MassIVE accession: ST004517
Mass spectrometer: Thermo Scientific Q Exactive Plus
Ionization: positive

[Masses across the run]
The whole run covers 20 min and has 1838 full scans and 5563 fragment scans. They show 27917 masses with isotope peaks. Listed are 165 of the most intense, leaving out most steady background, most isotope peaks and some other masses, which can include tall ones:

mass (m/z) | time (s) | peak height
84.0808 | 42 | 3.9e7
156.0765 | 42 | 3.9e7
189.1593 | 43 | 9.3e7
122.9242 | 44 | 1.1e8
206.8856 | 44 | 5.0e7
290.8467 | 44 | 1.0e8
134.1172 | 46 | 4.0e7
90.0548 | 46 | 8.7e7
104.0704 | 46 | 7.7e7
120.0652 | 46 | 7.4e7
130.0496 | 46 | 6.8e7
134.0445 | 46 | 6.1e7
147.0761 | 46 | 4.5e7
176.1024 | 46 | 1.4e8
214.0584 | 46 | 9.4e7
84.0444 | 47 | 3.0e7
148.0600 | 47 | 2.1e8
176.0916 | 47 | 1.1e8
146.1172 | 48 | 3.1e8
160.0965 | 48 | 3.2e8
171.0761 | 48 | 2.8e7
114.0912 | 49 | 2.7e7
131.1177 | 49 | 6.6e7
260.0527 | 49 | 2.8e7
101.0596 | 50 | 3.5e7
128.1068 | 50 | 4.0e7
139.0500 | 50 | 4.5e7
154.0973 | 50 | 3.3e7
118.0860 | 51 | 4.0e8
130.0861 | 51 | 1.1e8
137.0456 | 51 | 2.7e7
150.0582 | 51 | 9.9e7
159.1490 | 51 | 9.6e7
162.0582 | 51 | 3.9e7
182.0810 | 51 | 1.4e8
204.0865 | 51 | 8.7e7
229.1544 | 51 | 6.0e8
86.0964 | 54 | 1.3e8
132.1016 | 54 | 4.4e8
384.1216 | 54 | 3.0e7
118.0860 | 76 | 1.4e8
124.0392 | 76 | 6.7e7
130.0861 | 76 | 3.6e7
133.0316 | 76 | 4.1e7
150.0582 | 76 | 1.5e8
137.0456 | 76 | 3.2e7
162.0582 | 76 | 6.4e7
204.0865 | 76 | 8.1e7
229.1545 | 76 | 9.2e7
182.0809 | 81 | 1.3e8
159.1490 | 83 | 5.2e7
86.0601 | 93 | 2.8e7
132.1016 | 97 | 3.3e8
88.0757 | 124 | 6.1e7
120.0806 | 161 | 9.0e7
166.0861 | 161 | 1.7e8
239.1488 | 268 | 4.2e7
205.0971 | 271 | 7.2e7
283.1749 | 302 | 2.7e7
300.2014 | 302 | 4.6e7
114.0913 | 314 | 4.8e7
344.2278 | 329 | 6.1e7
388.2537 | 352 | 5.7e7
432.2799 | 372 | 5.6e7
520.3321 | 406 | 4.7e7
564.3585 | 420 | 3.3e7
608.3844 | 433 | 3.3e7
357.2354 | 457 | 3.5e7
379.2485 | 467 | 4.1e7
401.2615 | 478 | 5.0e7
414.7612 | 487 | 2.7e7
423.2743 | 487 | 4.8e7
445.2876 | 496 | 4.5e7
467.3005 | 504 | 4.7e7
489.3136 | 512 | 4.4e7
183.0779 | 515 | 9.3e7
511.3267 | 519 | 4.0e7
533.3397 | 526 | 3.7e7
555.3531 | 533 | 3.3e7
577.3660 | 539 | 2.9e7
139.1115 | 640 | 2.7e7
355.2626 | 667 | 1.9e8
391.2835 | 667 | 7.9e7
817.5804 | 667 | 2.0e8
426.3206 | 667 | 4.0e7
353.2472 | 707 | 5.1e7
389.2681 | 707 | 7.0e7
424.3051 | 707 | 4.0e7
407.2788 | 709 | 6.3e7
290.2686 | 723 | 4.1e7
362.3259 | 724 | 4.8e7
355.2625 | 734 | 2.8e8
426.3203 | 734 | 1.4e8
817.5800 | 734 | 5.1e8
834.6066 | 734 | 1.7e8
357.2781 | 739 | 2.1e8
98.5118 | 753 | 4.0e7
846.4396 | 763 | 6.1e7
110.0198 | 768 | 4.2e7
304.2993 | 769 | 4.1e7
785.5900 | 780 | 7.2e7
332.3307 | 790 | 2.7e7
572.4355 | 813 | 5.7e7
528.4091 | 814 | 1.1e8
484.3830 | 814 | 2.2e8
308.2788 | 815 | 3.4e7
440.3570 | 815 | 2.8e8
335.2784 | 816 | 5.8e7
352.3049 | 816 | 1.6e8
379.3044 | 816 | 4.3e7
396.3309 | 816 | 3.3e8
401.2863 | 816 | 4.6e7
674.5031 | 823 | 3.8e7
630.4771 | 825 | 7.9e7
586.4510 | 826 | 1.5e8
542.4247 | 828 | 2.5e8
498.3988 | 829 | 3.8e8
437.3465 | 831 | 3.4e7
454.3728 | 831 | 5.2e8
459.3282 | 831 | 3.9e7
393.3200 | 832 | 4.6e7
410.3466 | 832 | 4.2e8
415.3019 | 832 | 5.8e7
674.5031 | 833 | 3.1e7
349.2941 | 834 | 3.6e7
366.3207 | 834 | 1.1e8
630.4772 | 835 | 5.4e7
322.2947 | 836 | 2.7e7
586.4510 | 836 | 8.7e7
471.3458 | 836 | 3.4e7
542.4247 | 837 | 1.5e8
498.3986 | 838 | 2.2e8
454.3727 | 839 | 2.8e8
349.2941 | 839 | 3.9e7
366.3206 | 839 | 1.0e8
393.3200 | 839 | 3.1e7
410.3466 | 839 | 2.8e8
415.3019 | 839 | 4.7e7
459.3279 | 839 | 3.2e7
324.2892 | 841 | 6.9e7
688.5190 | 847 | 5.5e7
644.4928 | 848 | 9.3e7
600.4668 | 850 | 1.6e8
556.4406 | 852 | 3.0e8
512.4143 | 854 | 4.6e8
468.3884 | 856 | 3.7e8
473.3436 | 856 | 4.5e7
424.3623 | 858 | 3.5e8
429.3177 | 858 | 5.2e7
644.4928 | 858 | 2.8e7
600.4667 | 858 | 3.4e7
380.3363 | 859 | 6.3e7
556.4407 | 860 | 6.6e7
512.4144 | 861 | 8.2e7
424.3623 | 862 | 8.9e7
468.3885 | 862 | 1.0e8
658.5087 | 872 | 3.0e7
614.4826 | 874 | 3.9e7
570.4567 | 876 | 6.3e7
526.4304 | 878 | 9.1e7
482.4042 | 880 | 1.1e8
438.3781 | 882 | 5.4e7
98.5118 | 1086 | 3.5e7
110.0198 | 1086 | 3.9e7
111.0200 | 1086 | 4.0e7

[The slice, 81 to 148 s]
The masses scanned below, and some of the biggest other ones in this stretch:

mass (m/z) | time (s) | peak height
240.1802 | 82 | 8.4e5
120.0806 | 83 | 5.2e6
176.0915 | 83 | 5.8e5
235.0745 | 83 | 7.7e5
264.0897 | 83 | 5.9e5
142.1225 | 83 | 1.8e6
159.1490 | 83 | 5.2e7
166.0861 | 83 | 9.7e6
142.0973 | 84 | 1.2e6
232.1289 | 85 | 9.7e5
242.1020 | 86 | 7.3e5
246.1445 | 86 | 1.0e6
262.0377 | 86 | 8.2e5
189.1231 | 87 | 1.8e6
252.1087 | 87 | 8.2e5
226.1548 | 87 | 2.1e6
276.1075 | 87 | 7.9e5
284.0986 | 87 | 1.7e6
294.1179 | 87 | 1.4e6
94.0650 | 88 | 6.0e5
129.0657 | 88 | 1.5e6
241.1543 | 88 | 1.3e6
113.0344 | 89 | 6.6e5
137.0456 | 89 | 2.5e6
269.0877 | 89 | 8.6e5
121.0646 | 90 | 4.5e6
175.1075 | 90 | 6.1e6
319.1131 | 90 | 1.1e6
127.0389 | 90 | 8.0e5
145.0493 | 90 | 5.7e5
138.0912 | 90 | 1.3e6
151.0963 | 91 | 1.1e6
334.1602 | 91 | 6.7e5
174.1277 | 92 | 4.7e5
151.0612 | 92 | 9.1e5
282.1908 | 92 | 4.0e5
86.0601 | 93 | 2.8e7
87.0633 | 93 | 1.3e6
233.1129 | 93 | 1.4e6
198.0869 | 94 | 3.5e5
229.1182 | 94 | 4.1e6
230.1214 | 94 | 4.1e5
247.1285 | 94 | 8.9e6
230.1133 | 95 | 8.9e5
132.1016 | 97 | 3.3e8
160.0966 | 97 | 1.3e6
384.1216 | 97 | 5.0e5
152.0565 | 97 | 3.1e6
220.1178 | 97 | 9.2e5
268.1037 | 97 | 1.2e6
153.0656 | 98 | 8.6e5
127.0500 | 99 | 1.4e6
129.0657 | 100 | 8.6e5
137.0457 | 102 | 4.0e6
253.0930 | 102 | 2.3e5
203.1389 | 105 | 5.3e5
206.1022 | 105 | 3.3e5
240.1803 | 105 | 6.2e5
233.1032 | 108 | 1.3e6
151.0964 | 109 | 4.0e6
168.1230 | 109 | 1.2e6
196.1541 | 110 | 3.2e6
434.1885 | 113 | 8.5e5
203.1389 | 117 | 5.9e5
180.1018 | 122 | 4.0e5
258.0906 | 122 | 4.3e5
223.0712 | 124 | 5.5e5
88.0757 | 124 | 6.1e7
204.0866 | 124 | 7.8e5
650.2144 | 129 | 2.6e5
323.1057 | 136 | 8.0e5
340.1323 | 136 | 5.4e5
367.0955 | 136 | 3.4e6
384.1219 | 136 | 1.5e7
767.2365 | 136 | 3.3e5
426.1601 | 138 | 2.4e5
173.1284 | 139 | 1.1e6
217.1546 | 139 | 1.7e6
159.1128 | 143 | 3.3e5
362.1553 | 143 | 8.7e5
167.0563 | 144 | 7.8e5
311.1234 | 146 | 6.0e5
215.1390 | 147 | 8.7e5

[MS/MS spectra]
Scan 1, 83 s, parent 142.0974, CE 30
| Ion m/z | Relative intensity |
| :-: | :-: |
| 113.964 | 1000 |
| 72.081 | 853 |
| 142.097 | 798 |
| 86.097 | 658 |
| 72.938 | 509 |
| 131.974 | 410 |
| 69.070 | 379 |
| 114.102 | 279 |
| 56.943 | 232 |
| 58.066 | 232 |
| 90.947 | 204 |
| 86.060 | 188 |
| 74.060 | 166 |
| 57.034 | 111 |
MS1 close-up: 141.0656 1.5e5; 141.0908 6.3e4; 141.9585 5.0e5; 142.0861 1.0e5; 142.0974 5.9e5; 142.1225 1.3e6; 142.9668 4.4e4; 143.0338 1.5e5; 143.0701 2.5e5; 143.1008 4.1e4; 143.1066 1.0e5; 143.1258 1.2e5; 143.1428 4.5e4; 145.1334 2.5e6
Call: Ion formula C6H12N3O+; adduct and structure open. This ion alone may not settle the call. Confidence 0.98. The spectrum may be mixed.
Peaks:
m/z 57.034 C3H5O+ loss of C3H7N3
m/z 58.066 C3H8N+ loss of C3H4N2O
m/z 69.070 C5H9+ loss of CH3N3O
m/z 72.081 C4H10N+ loss of C2H2N2O
m/z 74.060 C3H8NO+ loss of C3H4N2
m/z 86.060 C4H8NO+ loss of C2H4N2
m/z 86.097 C5H12N+ loss of CN2O
m/z 114.102 C5H12N3+ loss of CO
m/z 142.097 C6H12N3O+ (precursor)

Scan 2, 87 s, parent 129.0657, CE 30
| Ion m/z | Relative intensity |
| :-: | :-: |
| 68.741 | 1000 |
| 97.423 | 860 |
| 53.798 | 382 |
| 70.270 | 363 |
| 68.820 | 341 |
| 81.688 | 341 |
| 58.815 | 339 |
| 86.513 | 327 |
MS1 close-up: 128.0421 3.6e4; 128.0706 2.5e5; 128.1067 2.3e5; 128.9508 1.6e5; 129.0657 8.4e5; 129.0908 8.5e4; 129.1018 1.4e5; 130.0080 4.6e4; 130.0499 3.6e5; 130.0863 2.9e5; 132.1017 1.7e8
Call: Ion formula C5H9N2O2+; adduct and structure open. This ion alone may not settle the call. Much of the strong signal is not assigned to this ion.

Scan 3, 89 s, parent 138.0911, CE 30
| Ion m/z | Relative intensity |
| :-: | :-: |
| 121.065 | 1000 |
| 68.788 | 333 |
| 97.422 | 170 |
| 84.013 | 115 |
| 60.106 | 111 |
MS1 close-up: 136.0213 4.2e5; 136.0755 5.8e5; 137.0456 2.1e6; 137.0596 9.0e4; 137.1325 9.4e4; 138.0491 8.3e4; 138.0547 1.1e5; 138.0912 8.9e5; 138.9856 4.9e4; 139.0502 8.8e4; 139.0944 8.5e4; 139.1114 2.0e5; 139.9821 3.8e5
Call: Ion formula C8H12NO+; adduct and structure open. This scan alone may not settle the call. Confidence 0.98.
Peaks:
m/z 121.065 C8H9O+ loss of NH3

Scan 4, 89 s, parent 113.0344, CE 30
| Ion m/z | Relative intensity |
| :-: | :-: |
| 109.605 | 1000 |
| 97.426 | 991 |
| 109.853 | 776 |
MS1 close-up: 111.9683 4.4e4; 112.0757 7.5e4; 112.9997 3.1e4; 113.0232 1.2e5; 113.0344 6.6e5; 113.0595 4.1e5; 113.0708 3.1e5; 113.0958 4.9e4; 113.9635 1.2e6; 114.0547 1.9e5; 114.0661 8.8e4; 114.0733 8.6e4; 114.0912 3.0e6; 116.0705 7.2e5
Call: Ion formula C4H5N2O2+; adduct and structure open. This scan alone may not settle the call. Much of the strong signal is not assigned to this ion. The spectrum may be mixed.

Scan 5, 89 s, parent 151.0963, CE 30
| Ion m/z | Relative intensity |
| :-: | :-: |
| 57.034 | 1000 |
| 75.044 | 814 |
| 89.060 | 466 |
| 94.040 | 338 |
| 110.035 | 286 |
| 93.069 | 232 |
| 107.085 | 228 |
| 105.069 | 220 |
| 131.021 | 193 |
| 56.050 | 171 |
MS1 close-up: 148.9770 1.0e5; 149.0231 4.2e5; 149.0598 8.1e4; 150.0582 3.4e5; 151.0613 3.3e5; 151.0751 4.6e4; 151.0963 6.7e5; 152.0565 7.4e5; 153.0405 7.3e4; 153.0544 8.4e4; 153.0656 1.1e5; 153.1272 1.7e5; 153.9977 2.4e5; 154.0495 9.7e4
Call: Ion C6H15O4+, likely [M+H]+ of C6H14O4; structure open. Confidence 0.85.
Peaks:
m/z 57.034 C3H5O+
m/z 75.044 C3H7O2+ loss of C3H8O2
m/z 89.060 C4H9O2+ loss of C2H6O2
Ranked candidates for C6H14O4 [M+H]+:
Triethylene glycol, OCCOCCOCCO, p=0.16
1-methoxy-1-(methoxymethoxy)propan-1-ol, CCC(O)(OC)OCOC, p=0.05
3-(1-hydroxyethoxy)-3-methoxypropan-1-ol, COC(CCO)OC(C)O, p=0.05
other, p=0.74

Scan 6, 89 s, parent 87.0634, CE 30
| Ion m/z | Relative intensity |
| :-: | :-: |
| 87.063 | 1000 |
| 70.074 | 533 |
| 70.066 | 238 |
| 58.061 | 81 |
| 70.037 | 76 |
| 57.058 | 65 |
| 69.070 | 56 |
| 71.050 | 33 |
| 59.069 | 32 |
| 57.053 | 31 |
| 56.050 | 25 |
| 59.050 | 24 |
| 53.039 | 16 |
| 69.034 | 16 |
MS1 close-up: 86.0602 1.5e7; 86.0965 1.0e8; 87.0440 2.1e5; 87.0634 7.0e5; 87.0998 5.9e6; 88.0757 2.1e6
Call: Ion formula C4H8NO+; adduct and structure open. What was isolated is the M+1 isotope of that ion. The spectrum may be mixed.

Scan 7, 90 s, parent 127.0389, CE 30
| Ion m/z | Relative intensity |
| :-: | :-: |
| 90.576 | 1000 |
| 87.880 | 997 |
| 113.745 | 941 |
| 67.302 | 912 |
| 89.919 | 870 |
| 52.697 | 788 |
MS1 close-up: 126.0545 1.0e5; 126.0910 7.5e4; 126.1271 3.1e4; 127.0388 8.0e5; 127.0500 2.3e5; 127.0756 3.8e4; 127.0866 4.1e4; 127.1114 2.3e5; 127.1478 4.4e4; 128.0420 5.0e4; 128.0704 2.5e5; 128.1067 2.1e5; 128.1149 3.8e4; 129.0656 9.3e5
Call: Tentative composition C6H7O3+. This ion alone may not settle the call. Much of the strong signal is not assigned to this ion.

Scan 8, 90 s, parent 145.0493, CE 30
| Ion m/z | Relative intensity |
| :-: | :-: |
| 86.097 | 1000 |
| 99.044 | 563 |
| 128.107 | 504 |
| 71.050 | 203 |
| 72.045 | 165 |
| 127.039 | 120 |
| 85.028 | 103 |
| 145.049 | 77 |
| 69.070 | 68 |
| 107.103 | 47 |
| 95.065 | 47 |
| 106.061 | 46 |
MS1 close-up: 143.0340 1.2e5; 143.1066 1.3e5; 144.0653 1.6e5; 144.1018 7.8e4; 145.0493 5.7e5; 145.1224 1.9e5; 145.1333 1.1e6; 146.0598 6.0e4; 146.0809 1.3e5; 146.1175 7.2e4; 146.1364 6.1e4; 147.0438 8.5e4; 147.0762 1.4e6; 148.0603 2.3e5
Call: Precursor loses CH2O2 to 99.044. By mass alone: 127.039 C6H7O3+, 99.044 C5H7O2+, 85.028 C4H5O2+, 72.045 C3H6NO+, 71.050 C4H7O+, 69.070 C5H9+. Formula: undetermined. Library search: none. The spectrum may be mixed.

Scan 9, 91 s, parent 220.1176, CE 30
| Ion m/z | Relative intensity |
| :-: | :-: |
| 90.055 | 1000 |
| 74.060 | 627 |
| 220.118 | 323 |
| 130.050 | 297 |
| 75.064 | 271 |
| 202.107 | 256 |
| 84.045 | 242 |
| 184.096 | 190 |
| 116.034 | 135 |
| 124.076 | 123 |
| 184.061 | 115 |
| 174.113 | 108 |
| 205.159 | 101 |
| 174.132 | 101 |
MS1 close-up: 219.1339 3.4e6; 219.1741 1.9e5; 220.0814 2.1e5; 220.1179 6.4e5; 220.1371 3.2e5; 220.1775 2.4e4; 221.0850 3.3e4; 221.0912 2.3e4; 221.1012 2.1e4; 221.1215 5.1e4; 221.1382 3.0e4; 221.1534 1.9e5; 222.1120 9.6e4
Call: Tentatively pantothenic acid, CC(C)(CO)C(O)C(=O)NCCC(=O)O (C9H17NO5, [M+H]+). Confidence 0.53.
Peaks:
m/z 74.060 C3H8NO+
m/z 84.045 C4H6NO+
m/z 90.055 C3H8NO2+
m/z 116.034 C4H6NO3+
m/z 124.076 C7H10NO+
m/z 130.050 C5H8NO3+ loss of C4H10O2
m/z 174.113 C8H16NO3+ loss of CH2O2
m/z 184.096 C9H14NO3+ loss of 2 H2O
m/z 202.107 C9H16NO4+ loss of H2O
m/z 220.118 C9H18NO5+ (precursor)
Ranked candidates for C9H17NO5 [M+H]+:
pantothenic acid, CC(C)(CO)C(O)C(=O)NCCC(=O)O, p=0.53
3-[(2,4-dihydroxy-4-methylpentanoyl)amino]propanoic acid, CC(C)(O)CC(O)C(=O)NCCC(=O)O, p=0.04
4-(3-aminopropanoyloxy)-2-hydroxy-3,3-dimethylbutanoic acid, CC(C)(COC(=O)CCN)C(O)C(=O)O, p=0.03
other, p=0.40

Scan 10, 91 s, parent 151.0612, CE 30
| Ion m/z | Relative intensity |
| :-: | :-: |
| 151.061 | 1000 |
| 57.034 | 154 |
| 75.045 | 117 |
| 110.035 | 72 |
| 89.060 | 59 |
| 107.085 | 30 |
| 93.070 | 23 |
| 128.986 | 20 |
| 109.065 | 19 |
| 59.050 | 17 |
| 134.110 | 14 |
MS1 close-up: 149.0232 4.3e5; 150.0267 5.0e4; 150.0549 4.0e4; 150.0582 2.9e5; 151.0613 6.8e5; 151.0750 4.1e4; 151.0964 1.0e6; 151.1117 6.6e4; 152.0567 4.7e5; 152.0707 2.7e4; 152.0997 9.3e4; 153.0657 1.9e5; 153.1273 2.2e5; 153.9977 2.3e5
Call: Tentative composition C6H7N4O+. The spectrum may be mixed.

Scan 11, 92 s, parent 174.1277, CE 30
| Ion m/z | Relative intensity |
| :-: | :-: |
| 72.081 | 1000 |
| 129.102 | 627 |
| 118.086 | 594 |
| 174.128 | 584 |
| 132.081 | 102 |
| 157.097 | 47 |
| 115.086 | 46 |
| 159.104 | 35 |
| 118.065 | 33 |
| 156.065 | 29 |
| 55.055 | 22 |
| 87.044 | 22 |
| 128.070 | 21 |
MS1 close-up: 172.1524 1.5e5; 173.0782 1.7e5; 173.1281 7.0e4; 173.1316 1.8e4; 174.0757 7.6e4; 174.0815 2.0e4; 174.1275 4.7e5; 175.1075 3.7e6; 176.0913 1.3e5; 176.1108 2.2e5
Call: Ion formula C12H16N+; adduct and structure open.

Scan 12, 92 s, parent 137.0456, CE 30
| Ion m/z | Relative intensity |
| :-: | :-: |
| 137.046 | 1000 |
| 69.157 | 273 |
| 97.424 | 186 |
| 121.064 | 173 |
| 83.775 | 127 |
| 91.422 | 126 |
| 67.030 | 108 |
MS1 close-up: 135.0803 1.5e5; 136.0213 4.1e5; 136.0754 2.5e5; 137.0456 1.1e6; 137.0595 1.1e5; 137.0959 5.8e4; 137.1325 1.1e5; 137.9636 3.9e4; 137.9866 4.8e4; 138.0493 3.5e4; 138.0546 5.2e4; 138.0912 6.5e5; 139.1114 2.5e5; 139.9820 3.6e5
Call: Ion formula C5H5N4O+; adduct and structure open. This scan alone may not settle the call.

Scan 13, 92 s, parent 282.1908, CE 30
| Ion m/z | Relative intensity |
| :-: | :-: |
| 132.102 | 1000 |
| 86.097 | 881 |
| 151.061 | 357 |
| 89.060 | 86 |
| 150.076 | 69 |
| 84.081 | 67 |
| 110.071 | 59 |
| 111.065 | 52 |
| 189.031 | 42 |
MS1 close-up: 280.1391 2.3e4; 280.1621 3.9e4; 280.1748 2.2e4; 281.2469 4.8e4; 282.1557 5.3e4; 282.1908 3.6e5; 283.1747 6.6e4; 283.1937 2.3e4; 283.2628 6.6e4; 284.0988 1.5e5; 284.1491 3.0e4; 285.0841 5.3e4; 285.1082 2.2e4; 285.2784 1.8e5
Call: Ion C12H28NO6+, likely [M+H]+ of C12H27NO6; structure open. Confidence 0.81.
Peaks:
m/z 84.081 C5H10N+
m/z 86.097 C5H12N+
m/z 89.060 C4H9O2+
m/z 132.102 C6H14NO2+
m/z 150.076 C5H12NO4+
Ranked candidates for C12H27NO6 [M+H]+:
OCCOCCOCCOCCN(CCO)CCO, p=0.18
OCCOCCNCCOCCOCCOCCO, p=0.07
other, p=0.75

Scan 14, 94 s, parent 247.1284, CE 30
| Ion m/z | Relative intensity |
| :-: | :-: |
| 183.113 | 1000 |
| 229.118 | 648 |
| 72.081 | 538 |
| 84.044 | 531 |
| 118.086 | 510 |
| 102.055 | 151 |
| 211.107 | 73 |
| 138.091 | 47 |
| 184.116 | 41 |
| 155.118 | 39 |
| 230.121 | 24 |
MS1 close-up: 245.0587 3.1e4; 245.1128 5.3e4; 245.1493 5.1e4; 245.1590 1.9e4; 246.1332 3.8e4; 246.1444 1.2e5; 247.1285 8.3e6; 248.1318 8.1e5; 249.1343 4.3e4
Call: Tentatively H-glu-val-oh, CC(C)C(NC(=O)C(N)CCC(=O)O)C(=O)O or a related isomer (C10H18N2O5, [M+H]+). Confidence 0.66. Class: Carboxylic acids and derivatives.
Peaks:
m/z 72.081 C4H10N+
m/z 84.044 C4H6NO+
m/z 102.055 C4H8NO2+
m/z 118.086 C5H12NO2+
m/z 138.091 C8H12NO+
m/z 183.113 C9H15N2O2+ loss of CH2O2 + H2O
m/z 211.107 C10H15N2O3+ loss of 2 H2O
m/z 229.118 C10H17N2O4+ loss of H2O

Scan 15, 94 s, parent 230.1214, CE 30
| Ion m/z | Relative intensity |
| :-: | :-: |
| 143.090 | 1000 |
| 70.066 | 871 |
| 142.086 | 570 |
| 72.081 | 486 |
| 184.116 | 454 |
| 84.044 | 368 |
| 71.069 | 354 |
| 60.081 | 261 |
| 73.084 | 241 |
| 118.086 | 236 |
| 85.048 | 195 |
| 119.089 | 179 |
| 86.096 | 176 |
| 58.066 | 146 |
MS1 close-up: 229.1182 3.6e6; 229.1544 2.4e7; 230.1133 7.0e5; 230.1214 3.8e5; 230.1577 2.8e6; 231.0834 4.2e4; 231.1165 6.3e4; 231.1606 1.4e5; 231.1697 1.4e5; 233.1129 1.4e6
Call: Ion formula C10H17N2O4+; adduct and structure open. What was isolated is the M+1 isotope of that ion. Confidence 0.98. The spectrum may be mixed.

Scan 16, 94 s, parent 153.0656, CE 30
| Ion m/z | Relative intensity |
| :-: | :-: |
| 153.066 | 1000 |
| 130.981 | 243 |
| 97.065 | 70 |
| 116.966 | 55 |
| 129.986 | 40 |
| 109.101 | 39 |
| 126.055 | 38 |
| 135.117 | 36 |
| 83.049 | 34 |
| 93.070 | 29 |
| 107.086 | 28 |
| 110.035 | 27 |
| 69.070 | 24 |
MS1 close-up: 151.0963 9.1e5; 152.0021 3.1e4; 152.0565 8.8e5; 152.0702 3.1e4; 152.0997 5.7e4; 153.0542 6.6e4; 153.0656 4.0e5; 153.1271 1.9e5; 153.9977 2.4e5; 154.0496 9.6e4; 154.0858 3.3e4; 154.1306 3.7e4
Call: Tentative composition C7H9N2O2+. This spectrum alone may not be enough to confirm it.

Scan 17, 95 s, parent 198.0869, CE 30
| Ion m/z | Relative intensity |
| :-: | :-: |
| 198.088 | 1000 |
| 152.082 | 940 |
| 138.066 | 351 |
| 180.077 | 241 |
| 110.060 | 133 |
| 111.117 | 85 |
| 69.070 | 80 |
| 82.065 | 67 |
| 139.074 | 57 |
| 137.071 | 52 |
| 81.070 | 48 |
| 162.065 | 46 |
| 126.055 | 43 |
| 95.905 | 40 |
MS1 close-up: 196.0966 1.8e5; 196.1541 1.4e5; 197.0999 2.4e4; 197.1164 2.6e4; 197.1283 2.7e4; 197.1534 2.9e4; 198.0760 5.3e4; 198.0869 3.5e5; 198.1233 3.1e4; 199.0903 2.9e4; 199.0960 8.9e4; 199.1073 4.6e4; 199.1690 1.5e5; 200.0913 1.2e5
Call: Ion C8H12N3O3+, likely [M+H]+ of C8H11N3O3; structure open. Confidence 0.95. Class: Diazines.
Peaks:
m/z 69.070 C5H9+
m/z 81.070 C6H9+
m/z 82.065 C5H8N+
m/z 110.060 C6H8NO+ loss of C2H4N2O2
m/z 126.055 C6H8NO2+ loss of C2H4N2O
m/z 137.071 C7H9N2O+ loss of CH3NO2
m/z 138.066 C6H8N3O+ loss of C2H4O2
m/z 152.082 C7H10N3O+ loss of CH2O2
m/z 162.065 C8H8N3O+ loss of 2 H2O
m/z 180.077 C8H10N3O2+ loss of H2O
m/z 198.088 C8H12N3O3+ (precursor)
Ranked candidates for C8H11N3O3 [M+H]+:
3-(2-amino-4-methyl-6-oxo-1H-pyrimidin-5-yl)propanoic acid, Cc1nc(N)[nH]c(=O)c1CCC(=O)O, p=0.48
3-(3-methoxy-5-methyl-1,2,4-triazin-6-yl)propanoic acid, COc1nnc(CCC(=O)O)c(C)n1, p=0.03
other, p=0.49

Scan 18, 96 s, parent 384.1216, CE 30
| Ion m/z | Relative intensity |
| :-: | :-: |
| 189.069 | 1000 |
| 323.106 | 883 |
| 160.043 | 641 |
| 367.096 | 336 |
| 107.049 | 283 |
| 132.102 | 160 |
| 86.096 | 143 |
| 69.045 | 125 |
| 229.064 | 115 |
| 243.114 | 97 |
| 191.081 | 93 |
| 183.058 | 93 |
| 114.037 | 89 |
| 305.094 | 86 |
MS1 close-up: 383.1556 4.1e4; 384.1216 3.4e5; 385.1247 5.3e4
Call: Ion C16H22N3O6S+, likely [M+H]+ of C16H21N3O6S; structure open. Confidence 0.78. Class: Carboxylic acids and derivatives.
Peaks:
m/z 69.045 C3H5N2+
m/z 86.096 C5H12N+
m/z 107.049 C7H7O+
m/z 114.037 C5H8NS+
m/z 132.102 C6H14NO2+
m/z 160.043 C6H10NO2S+
m/z 183.058 C8H11N2OS+
m/z 191.081 C10H11N2O2+
m/z 229.064 C9H13N2O3S+
m/z 243.114 C14H15N2O2+
m/z 323.106 C15H19N2O4S+ loss of CH3NO2
m/z 367.096 C16H19N2O6S+ loss of NH3
Ranked candidates for C16H21N3O6S [M+H]+:
amoxicilloic acid, CC1(C)SC(C(NC(=O)C(N)c2ccc(O)cc2)C(=O)O)NC1C(=O)O, p=0.50
CC(C)(S)C(N=CC(NC(=O)C(N)c1ccc(O)cc1)C(=O)O)C(=O)O, p=0.04
other, p=0.46

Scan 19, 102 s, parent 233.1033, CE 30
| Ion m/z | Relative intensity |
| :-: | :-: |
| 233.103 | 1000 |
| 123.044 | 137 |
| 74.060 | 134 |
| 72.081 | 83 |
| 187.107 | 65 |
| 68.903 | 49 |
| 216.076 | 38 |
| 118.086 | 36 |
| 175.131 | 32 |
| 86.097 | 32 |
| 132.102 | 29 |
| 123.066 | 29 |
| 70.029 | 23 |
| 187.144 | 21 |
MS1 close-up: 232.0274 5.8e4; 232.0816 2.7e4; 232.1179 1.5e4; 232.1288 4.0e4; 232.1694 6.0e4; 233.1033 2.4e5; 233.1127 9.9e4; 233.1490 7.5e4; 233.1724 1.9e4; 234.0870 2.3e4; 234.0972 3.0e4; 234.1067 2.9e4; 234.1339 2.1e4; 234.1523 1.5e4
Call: Tentative composition C11H13N4O2+. This spectrum alone may not be enough to confirm it. Confidence 0.64.
Peaks:
m/z 70.029 C3H4NO+
m/z 74.060 C3H8NO+
m/z 123.044 C7H7O2+
m/z 123.066 C5H7N4+
m/z 216.076 C11H10N3O2+ loss of NH3
m/z 233.103 C11H13N4O2+ (precursor)
Ranked candidates for C11H12N4O2 [M+H]+:
5-[(2,4-diaminopyrimidin-5-yl)methyl]benzene-1,3-diol, Nc1ncc(Cc2cc(O)cc(O)c2)c(N)n1, p=0.25
4-[(2,4-diaminopyrimidin-5-yl)methyl]benzene-1,2-diol, Nc1ncc(Cc2ccc(O)c(O)c2)c(N)n1, p=0.05
other, p=0.70

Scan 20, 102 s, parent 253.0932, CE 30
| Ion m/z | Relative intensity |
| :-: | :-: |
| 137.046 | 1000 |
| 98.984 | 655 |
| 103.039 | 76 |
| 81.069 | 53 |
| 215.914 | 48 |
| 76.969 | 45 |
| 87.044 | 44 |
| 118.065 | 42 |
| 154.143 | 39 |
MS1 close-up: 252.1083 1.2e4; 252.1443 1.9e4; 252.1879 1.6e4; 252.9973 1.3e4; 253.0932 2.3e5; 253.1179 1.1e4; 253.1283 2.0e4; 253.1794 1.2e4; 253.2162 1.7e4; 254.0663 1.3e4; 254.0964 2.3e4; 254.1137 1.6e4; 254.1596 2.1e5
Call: Ion C10H13N4O4+, likely [M+H]+ of C10H12N4O4; structure open. Confidence 0.96.
Peaks:
m/z 81.069 C6H9+
m/z 87.044 C4H7O2+
m/z 103.039 C4H7O3+
m/z 118.065 C8H8N+
m/z 137.046 C5H5N4O+

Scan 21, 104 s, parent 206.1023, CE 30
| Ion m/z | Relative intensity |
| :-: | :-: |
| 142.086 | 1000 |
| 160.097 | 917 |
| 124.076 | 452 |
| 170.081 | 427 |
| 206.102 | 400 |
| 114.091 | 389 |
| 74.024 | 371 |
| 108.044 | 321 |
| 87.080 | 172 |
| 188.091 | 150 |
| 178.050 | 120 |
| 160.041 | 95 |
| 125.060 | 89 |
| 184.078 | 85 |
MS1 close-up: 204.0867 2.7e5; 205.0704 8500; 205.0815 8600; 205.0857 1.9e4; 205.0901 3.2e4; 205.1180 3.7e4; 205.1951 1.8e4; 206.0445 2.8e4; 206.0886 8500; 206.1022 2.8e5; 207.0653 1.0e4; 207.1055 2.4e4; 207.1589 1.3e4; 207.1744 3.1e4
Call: Ion C8H16NO5+, likely [M+H]+ of C8H15NO5; structure open. Confidence 0.92.
Peaks:
m/z 74.024 C2H4NO2+
m/z 87.080 C5H11O+
m/z 108.044 C6H6NO+
m/z 114.091 C6H12NO+ loss of C2H4O4
m/z 124.076 C7H10NO+
m/z 125.060 C7H9O2+
m/z 142.086 C7H12NO2+ loss of CH2O2 + H2O
m/z 160.097 C7H14NO3+ loss of CH2O2
m/z 170.081 C8H12NO3+ loss of 2 H2O
m/z 188.091 C8H14NO4+ loss of H2O
m/z 206.102 C8H16NO5+ (precursor)

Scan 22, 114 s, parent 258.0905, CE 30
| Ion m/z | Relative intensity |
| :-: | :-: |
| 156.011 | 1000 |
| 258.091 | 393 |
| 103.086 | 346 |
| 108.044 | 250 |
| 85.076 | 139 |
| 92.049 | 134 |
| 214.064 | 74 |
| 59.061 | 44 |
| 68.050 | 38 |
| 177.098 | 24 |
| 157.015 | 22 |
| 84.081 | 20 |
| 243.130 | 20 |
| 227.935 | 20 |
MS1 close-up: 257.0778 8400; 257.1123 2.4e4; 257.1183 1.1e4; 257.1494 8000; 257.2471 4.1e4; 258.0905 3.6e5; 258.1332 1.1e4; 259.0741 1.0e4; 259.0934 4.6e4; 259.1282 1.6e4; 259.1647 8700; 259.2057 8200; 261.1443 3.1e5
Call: Ion C10H16N3O3S+, likely [M+H]+ of C10H15N3O3S; structure open. Confidence 0.99. Class: Benzene and substituted derivatives.
Peaks:
m/z 59.061 C2H7N2+
m/z 85.076 C4H9N2+
m/z 92.049 C6H6N+
m/z 103.086 C4H11N2O+
m/z 108.044 C6H6NO+
m/z 156.011 C6H6NO2S+
m/z 214.064 C8H12N3O2S+ loss of C2H4O
m/z 258.091 C10H16N3O3S+ (precursor)

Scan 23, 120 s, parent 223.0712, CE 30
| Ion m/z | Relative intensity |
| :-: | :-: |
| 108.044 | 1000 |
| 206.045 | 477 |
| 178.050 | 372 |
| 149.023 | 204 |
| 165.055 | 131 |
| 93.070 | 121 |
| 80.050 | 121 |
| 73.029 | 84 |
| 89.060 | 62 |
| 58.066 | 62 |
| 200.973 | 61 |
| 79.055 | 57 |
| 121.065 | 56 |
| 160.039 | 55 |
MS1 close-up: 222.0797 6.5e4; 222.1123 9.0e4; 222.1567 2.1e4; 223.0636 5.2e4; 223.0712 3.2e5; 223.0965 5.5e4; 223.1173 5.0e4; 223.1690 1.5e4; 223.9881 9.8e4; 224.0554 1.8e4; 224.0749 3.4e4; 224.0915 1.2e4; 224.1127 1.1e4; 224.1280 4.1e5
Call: Ion C10H11N2O4+, likely [M+H]+ of C10H10N2O4; structure open. Confidence 0.73.
Peaks:
m/z 73.029 C3H5O2+
m/z 79.055 C6H7+
m/z 80.050 C5H6N+
m/z 93.070 C7H9+
m/z 108.044 C6H6NO+
m/z 121.065 C8H9O+
m/z 149.023 C8H5O3+ loss of C2H6N2O
m/z 160.039 C9H6NO2+ loss of CH5NO2
m/z 165.055 C9H9O3+ loss of CH2N2O
m/z 178.050 C9H8NO3+ loss of CH3NO
m/z 206.045 C10H8NO4+ loss of NH3

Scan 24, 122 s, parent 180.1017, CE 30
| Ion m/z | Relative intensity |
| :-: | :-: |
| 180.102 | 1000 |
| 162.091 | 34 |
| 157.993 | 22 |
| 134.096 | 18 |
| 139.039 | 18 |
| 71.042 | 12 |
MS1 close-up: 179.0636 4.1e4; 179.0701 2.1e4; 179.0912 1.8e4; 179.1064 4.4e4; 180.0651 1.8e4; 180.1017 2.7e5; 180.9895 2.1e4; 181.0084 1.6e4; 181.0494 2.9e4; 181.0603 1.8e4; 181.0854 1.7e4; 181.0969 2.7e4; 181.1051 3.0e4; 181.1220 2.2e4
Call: Ion formula C10H14NO2+; adduct and structure open. Confidence 0.99.
Peaks:
m/z 134.096 C9H12N+ loss of CH2O2
m/z 162.091 C10H12NO+ loss of H2O
m/z 180.102 C10H14NO2+ (precursor)
Ranked candidates for C10H13NO2 [M+H]+:
5-hydroxy-3-azatricyclo[4.2.2.12,5]undec-7-en-4-one, O=C1NC2CC1(O)C1C=CC2CC1, p=0.12
O=C1C2CCCNC2C(=O)C12CC2, p=0.05
Maltoxazine, O=C1CCC2=C1N1CCCC1OC2, p=0.04
other, p=0.79

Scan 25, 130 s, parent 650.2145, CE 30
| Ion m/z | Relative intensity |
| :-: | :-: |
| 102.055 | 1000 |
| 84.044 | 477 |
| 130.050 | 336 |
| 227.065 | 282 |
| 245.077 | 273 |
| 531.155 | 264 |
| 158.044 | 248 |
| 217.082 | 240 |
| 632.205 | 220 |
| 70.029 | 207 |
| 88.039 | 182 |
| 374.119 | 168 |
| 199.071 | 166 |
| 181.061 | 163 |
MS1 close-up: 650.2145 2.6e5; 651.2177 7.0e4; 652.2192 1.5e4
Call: Ion C24H36N5O16+, likely [M+H]+ of C24H35N5O16; structure open. Confidence 0.94.
Peaks:
m/z 70.029 C3H4NO+
m/z 84.044 C4H6NO+
m/z 88.039 C3H6NO2+
m/z 102.055 C4H8NO2+
m/z 130.050 C5H8NO3+
m/z 158.044 C6H8NO4+
m/z 181.061 C8H9N2O3+
m/z 199.071 C8H11N2O4+
m/z 217.082 C8H13N2O5+
m/z 227.065 C9H11N2O5+
m/z 245.077 C9H13N2O6+
m/z 374.119 C14H20N3O9+
m/z 531.155 C20H27N4O13+
m/z 632.205 C24H34N5O15+ loss of H2O
Ranked candidates for C24H35N5O16 [M+H]+:
CC(=O)NC(CC(=O)O)C(=O)NC(CCC(=O)O)C(=O)NC(CC(=O)O)C(=O)NC(CCC(=O)O)C(=O)NC(C(=O)O)C(C)O (in silico), p=0.19
other, p=0.81

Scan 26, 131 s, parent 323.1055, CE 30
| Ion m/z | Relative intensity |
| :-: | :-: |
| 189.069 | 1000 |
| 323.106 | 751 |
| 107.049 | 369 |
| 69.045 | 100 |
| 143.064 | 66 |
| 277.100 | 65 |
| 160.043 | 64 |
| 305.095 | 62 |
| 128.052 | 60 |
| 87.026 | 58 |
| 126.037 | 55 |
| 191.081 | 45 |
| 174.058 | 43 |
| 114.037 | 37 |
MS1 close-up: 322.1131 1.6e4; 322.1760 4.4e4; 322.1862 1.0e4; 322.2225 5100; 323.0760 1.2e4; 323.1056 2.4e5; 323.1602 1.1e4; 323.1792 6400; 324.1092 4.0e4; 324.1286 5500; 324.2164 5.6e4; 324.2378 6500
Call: Ion formula C15H19N2O4S+; adduct and structure open. Confidence 0.99.
Peaks:
m/z 69.045 C3H5N2+
m/z 87.026 C4H7S+
m/z 107.049 C7H7O+
m/z 126.037 C6H8NS+
m/z 128.052 C6H10NS+
m/z 143.064 C6H11N2S+
m/z 160.043 C6H10NO2S+
m/z 174.058 C7H12NO2S+
m/z 189.069 C7H13N2O2S+
m/z 191.081 C10H11N2O2+
m/z 277.100 C14H17N2O2S+ loss of CH2O2
m/z 305.095 C15H17N2O3S+ loss of H2O
m/z 323.106 C15H19N2O4S+ (precursor)

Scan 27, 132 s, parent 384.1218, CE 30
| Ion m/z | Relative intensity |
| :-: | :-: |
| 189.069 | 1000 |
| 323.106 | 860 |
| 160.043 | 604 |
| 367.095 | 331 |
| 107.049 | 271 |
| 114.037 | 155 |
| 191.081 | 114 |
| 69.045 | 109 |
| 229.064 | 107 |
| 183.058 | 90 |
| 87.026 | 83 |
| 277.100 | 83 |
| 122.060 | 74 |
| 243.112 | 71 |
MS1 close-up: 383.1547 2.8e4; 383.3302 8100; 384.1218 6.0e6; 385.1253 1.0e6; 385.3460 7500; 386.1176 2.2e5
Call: Tentative composition C16H22N3O6S+. Confidence 0.81. Class: Carboxylic acids and derivatives.
Peaks:
m/z 69.045 C3H5N2+
m/z 87.026 C4H7S+
m/z 107.049 C7H7O+
m/z 114.037 C5H8NS+
m/z 122.060 C7H8NO+
m/z 160.043 C6H10NO2S+
m/z 183.058 C8H11N2OS+
m/z 191.081 C10H11N2O2+
m/z 229.064 C9H13N2O3S+
m/z 243.112 C14H15N2O2+
m/z 277.100 C14H17N2O2S+
m/z 323.106 C15H19N2O4S+ loss of CH3NO2
m/z 367.095 C16H19N2O6S+ loss of NH3

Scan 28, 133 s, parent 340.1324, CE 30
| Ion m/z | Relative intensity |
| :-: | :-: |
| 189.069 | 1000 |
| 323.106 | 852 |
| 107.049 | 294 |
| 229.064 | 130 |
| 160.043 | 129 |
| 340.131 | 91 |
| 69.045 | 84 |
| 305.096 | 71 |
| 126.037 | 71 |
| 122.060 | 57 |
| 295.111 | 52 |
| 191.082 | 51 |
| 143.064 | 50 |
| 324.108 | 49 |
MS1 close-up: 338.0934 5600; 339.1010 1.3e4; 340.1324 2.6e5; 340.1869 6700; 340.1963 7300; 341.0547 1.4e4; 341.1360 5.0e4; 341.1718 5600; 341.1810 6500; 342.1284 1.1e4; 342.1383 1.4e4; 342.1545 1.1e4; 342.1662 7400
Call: Ion formula C15H22N3O4S+; adduct and structure open. Confidence 1.00.
Peaks:
m/z 69.045 C3H5N2+
m/z 107.049 C7H7O+
m/z 122.060 C7H8NO+
m/z 126.037 C6H8NS+
m/z 143.064 C6H11N2S+
m/z 160.043 C6H10NO2S+
m/z 189.069 C7H13N2O2S+
m/z 191.082 C10H11N2O2+
m/z 229.064 C9H13N2O3S+
m/z 295.111 C14H19N2O3S+ loss of CH3NO
m/z 305.096 C15H17N2O3S+ loss of H2O + NH3
m/z 323.106 C15H19N2O4S+ loss of NH3
m/z 340.131 C15H22N3O4S+ (precursor)

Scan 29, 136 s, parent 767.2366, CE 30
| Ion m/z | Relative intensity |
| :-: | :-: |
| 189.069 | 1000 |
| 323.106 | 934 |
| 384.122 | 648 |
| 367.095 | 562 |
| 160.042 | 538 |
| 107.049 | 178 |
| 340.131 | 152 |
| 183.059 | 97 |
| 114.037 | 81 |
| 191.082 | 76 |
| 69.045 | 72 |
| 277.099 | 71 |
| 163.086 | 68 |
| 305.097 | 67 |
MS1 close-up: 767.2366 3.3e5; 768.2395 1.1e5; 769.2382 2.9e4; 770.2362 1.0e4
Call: Elutes with scan 27, and together they fit one molecule, C16H21N3O6S, as [M+H]+ there and [2M+H]+ here. That would make the ion C32H43N6O12S2+.
Peaks:
m/z 69.045 C3H5N2+
m/z 107.049 C7H7O+
m/z 114.037 C5H8NS+
m/z 160.042 C6H10NO2S+
m/z 163.086 C9H11N2O+
m/z 183.059 C8H11N2OS+
m/z 191.082 C10H11N2O2+

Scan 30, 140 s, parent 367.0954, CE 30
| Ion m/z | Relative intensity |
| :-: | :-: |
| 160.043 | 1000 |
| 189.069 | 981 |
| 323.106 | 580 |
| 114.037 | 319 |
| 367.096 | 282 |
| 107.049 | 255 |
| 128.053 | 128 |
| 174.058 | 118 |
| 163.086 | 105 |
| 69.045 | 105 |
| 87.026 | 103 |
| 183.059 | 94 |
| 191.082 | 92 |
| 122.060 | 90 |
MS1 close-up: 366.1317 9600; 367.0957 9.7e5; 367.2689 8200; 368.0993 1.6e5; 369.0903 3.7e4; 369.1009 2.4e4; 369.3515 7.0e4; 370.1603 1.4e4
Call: Comes out with scan 27, and together they fit one molecule, C16H21N3O6S, as [M+H]+ there and [M+H-NH3]+ here. The ion is then C16H19N2O6S+.
Peaks:
m/z 69.045 C3H5N2+
m/z 87.026 C4H7S+
m/z 107.049 C7H7O+
m/z 114.037 C5H8NS+
m/z 122.060 C7H8NO+
m/z 128.053 C6H10NS+
m/z 160.043 C6H10NO2S+
m/z 163.086 C9H11N2O+
m/z 174.058 C7H12NO2S+
m/z 183.059 C8H11N2OS+
m/z 191.082 C10H11N2O2+
m/z 323.106 C15H19N2O4S+ loss of CO2
m/z 367.096 C16H19N2O6S+ (precursor)

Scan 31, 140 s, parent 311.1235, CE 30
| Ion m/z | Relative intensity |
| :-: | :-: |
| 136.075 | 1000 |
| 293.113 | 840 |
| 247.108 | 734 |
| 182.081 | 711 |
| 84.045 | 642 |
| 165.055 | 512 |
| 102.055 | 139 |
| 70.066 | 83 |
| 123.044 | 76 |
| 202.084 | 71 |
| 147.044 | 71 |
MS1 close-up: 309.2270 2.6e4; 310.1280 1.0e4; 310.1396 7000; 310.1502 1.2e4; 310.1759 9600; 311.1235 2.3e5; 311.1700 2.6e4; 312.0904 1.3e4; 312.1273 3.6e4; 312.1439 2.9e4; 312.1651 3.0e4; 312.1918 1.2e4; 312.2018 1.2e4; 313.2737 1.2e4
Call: [M+H]+ of alpha-Glutamyl-Tyrosine (C14H18N2O6); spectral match. NC(CCC(=O)O)C(=O)NC(Cc1ccc(O)cc1)C(=O)O.
Peaks:
m/z 84.045 C4H6NO+
m/z 102.055 C4H8NO2+
m/z 136.075 C8H10NO+ tyrosine immonium
m/z 165.055 C9H9O3+
m/z 182.081 C9H12NO3+
m/z 247.108 C13H15N2O3+ loss of CH2O2 + H2O
m/z 293.113 C14H17N2O5+ loss of H2O

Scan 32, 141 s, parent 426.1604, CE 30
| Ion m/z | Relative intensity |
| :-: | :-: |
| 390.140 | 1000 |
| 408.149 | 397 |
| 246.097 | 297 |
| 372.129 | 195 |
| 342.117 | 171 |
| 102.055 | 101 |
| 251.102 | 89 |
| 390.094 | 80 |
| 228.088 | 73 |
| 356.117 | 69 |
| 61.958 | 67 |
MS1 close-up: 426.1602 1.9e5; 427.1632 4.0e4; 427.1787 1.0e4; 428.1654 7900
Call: Ion formula C16H28NO12+; adduct and structure open. Confidence 0.98.
Peaks:
m/z 102.055 C4H8NO2+
m/z 246.097 C10H16NO6+
m/z 342.117 C15H20NO8+
m/z 356.117 C12H22NO11+ loss of C4H6O
m/z 372.129 C16H22NO9+ loss of 3 H2O
m/z 390.140 C16H24NO10+ loss of 2 H2O
m/z 408.149 C16H26NO11+ loss of H2O

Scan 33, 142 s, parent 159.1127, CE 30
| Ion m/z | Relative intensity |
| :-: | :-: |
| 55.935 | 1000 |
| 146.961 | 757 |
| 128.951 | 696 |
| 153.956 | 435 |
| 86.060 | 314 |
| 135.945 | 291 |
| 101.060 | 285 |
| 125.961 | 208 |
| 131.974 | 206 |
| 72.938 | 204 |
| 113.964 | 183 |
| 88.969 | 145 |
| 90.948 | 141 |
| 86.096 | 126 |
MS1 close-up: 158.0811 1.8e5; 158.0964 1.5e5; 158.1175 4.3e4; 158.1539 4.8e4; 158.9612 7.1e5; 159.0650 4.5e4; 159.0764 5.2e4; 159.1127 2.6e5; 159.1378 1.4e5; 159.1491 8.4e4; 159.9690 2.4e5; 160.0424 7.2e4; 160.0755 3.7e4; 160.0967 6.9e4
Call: Tentative composition C7H15N2O2+. This ion alone may not settle the call. Much of the strong signal is not assigned to this ion. The spectrum may be mixed.

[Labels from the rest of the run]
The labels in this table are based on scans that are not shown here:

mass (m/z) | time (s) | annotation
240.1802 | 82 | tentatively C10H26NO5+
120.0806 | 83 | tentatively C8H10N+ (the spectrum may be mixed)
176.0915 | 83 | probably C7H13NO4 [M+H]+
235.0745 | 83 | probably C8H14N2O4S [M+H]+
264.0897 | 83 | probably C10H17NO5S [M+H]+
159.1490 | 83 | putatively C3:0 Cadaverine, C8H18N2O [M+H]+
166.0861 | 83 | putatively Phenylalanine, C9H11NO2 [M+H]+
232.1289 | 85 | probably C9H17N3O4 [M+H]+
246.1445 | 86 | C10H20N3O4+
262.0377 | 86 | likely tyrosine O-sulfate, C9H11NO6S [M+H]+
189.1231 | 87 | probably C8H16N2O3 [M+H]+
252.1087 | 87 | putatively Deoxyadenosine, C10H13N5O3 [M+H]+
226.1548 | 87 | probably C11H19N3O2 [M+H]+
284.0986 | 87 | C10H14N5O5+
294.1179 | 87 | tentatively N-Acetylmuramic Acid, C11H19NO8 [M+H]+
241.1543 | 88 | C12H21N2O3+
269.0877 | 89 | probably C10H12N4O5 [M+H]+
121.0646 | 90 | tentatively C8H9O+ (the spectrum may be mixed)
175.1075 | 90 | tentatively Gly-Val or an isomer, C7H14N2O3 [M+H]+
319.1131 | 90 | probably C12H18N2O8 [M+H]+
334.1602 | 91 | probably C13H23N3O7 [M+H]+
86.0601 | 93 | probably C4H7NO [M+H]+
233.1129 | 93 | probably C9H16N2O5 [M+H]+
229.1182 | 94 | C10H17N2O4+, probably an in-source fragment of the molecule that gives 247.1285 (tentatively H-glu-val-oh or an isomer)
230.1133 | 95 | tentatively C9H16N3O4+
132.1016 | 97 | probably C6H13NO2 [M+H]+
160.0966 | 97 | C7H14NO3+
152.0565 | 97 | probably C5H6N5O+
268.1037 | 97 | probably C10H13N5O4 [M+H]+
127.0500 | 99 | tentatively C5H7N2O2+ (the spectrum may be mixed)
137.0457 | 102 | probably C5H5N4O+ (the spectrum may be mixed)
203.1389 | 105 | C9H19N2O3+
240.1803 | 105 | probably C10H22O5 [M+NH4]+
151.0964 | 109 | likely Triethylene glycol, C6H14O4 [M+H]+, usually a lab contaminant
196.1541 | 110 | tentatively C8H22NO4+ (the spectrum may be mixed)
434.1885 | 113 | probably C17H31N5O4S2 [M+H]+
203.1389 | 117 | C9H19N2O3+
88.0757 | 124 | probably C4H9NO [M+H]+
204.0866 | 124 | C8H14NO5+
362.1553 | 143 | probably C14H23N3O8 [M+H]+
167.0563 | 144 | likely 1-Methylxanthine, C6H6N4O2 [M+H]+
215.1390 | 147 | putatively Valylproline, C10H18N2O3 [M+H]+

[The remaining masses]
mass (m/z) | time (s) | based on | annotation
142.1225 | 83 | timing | probably [M+H-NH3]+ of the molecule that gives 159.1490 (putatively C3:0 Cadaverine)
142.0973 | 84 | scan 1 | probably C6H12N3O+ (the spectrum may be mixed)
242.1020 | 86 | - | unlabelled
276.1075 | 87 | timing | probably [M+H-H2O]+ of the molecule that gives 294.1179 (tentatively N-Acetylmuramic Acid)
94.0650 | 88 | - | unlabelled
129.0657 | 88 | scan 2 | probably C5H9N2O2+ (the spectrum may be mixed)
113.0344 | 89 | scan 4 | probably C4H5N2O2+ (the spectrum may be mixed)
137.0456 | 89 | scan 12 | probably C5H5N4O+
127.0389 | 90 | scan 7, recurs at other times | tentatively C6H7O3+ (the spectrum may be mixed) (perhaps background, or a peak's tail)
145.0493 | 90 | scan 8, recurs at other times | unlabelled (perhaps background, or a peak's tail)
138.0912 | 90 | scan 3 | probably C8H12NO+
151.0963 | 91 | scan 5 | probably C6H14O4 [M+H]+
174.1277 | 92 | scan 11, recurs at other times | probably C12H16N+ (perhaps background, or a peak's tail)
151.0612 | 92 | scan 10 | tentatively C6H7N4O+ (the spectrum may be mixed)
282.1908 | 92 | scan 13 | probably C12H27NO6 [M+H]+
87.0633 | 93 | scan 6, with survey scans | probably an isotope peak of 86.0601
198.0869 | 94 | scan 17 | probably C8H11N3O3 [M+H]+
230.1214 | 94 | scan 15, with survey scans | probably an isotope peak of 229.1182
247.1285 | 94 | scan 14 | tentatively H-glu-val-oh or an isomer, C10H18N2O5 [M+H]+
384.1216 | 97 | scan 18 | probably C16H21N3O6S [M+H]+
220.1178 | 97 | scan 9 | tentatively pantothenic acid, C9H17NO5 [M+H]+
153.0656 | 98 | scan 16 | tentatively C7H9N2O2+
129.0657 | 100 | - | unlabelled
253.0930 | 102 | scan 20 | probably C10H12N4O4 [M+H]+
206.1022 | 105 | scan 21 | probably C8H15NO5 [M+H]+
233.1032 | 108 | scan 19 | tentatively C11H13N4O2+
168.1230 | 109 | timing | probably [M+NH4]+ of the molecule that gives 151.0964 (likely Triethylene glycol), usually a lab contaminant
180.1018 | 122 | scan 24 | C10H14NO2+
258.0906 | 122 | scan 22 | probably C10H15N3O3S [M+H]+
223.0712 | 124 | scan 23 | probably C10H10N2O4 [M+H]+
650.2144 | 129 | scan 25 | probably C24H35N5O16 [M+H]+
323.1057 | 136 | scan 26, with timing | C15H19N2O4S+, probably an in-source fragment of the molecule that gives 384.1219 (tentatively C16H21N3O6S)
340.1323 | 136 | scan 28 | C15H22N3O4S+
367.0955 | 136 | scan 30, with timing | probably [M+H-NH3]+ of the molecule that gives 384.1219 (tentatively C16H21N3O6S)
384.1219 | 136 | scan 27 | tentatively C16H22N3O6S+, which with 767.2365, 367.0955 and 323.1057 fits [M+H]+ of C16H21N3O6S
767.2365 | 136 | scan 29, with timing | probably [2M+H]+ of the molecule that gives 384.1219 (tentatively C16H21N3O6S)
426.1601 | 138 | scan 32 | C16H28NO12+
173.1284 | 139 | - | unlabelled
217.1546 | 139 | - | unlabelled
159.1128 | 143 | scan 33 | tentatively C7H15N2O2+ (the spectrum may be mixed)
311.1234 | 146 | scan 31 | putatively alpha-Glutamyl-Tyrosine, C14H18N2O6 [M+H]+

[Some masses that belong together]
- At 83 s, 2 masses probably come from one molecule, putatively C3:0 Cadaverine (C8H18N2O): 159.1490 [M+H]+ and 142.1225 [M+H-NH3]+.
- At 87 s, 2 masses probably come from one molecule, tentatively N-Acetylmuramic Acid (C11H19NO8): 294.1179 [M+H]+ and 276.1075 [M+H-H2O]+.
- At 94 s, 2 masses probably come from one molecule, tentatively H-glu-val-oh or an isomer (C10H18N2O5): 247.1285 [M+H]+ and 229.1182 fragment.
- At 109 s, 2 masses probably come from one molecule, likely Triethylene glycol (C6H14O4), usually a lab contaminant: 151.0964 [M+H]+ and 168.1230 [M+NH4]+.
- At 136 s, 4 masses probably come from one molecule, C16H21N3O6S: 384.1219 [M+H]+, 767.2365 [2M+H]+, 367.0955 [M+H-NH3]+ and 323.1057 fragment.